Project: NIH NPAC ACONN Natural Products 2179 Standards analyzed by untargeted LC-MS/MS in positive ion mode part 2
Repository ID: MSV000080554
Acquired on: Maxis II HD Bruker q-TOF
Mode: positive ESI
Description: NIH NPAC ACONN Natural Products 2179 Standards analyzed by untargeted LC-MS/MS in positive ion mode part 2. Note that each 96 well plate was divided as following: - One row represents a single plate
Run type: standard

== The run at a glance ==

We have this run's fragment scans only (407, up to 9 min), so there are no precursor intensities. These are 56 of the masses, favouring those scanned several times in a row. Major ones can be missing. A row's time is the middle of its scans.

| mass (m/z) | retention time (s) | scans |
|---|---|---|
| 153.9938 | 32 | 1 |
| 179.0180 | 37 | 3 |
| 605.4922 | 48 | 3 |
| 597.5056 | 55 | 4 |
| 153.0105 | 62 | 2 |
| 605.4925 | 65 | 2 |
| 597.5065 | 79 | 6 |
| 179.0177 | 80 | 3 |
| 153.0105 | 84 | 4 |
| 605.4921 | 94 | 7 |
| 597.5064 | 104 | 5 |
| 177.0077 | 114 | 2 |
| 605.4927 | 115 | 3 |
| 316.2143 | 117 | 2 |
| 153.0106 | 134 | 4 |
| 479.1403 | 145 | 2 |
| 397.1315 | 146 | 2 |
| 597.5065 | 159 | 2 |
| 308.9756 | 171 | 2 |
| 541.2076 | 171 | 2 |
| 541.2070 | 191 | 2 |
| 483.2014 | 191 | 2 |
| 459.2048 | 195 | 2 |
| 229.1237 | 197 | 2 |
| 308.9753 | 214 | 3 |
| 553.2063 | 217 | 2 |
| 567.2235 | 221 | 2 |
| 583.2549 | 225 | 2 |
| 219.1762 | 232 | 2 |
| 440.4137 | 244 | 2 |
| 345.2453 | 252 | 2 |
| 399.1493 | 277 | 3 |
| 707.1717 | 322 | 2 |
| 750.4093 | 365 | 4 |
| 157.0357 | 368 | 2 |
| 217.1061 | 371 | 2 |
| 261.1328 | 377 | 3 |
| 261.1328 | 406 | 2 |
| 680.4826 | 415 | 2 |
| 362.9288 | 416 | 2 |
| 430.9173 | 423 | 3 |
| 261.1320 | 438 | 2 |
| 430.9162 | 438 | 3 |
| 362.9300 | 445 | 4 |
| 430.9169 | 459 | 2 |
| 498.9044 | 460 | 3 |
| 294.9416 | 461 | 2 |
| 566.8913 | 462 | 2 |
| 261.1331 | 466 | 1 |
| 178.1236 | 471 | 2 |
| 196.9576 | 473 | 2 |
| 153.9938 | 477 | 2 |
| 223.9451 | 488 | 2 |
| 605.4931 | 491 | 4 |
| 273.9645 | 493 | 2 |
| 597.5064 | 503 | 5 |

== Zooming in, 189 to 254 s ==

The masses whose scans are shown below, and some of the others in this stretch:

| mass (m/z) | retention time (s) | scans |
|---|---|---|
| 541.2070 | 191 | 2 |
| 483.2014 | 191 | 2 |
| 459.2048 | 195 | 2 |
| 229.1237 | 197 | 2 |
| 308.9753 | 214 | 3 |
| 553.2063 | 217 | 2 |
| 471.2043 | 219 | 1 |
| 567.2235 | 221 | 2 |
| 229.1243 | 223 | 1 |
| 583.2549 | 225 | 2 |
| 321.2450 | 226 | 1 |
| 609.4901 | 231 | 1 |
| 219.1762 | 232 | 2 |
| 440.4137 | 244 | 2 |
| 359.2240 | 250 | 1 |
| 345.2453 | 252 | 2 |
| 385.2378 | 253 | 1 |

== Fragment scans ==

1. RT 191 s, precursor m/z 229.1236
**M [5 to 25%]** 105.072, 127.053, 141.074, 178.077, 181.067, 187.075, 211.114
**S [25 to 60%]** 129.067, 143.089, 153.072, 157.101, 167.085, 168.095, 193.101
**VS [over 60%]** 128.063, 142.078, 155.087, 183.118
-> Ion formula C15H17O2+; adduct and structure open.

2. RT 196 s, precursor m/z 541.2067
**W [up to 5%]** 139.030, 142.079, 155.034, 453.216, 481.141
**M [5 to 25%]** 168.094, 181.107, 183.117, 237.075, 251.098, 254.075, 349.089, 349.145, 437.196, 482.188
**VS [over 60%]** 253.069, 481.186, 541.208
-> Ion C27H34NaO10+, likely [M+Na]+ of C27H34O10; structure open. Class: Prenol lipids.

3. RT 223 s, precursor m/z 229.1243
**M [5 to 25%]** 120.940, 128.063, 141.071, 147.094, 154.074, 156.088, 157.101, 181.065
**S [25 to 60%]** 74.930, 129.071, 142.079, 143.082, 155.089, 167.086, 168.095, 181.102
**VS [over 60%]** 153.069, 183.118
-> Ion formula C15H17O2+; adduct and structure open.
Possible structures for C15H16O2 [M+H]+ (probability):
Chamazulenecarboxylic acid, Cc1ccc(C(C)C(=O)O)cc2c(C)ccc1-2: 32%
none of these: 68%

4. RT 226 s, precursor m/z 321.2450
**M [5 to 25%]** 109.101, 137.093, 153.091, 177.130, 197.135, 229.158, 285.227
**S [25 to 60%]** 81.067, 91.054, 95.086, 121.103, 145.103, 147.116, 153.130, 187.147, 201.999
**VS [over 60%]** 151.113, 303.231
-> Ion formula C20H33O3+; adduct and structure open.

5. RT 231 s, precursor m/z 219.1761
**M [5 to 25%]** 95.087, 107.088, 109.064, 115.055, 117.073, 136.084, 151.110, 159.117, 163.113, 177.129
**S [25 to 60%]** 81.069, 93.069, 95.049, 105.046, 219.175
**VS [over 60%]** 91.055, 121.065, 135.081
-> Ion formula C15H23O+; adduct and structure open.

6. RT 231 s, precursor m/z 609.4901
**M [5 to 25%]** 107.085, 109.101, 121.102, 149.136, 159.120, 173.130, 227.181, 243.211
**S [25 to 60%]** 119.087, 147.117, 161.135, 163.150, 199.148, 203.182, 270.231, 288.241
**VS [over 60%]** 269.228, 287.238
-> Ion formula C40H65O4+; adduct and structure open.

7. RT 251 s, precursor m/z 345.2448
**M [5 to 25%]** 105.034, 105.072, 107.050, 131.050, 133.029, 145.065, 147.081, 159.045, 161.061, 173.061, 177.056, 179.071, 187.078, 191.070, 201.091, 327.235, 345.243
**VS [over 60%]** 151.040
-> Ion formula C22H33O3+; adduct and structure open.
Possible structures (probability):
anacardic acid diene, CCCC=CCC=CCCCCCCCc1cccc(O)c1C(=O)O as [M+H]+: 45%
6-((Z)-14-hydroxypentadec-8-en-1-yl)salicylic acid, CC(O)CCCCC=CCCCCCCCc1cccc(O)c1C(=O)O as [M+H-H2O]+: 4%
2-hydroxy-6-[(E)-7-hydroxypentadec-8-enyl]benzoic acid, CCCCCCC=CC(O)CCCCCCc1cccc(O)c1C(=O)O as [M+H-H2O]+: 3%
none of these: 48%

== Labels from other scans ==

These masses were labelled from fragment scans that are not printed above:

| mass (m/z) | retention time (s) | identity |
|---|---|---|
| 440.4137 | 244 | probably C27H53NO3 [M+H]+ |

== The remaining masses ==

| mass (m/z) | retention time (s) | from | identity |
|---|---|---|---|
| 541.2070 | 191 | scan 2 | probably C27H34O10 [M+Na]+ |
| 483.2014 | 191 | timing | probably [M+H-2H2O]+ of the molecule that gives 541.2070 (C27H34O10) |
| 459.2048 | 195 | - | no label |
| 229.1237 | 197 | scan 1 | C15H17O2+ |
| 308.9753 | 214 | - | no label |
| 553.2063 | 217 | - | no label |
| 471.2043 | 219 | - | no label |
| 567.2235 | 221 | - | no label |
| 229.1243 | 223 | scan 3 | C15H17O2+ |
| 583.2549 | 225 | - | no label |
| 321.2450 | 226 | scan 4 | C20H33O3+ |
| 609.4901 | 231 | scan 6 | C40H65O4+ |
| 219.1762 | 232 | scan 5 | C15H23O+ |
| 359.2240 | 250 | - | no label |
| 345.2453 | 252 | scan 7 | C22H33O3+ |
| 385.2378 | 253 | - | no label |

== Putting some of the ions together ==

- At 191 s, 2 masses probably come from one molecule, C27H34O10: 541.2070 [M+Na]+ and 483.2014 [M+H-2H2O]+.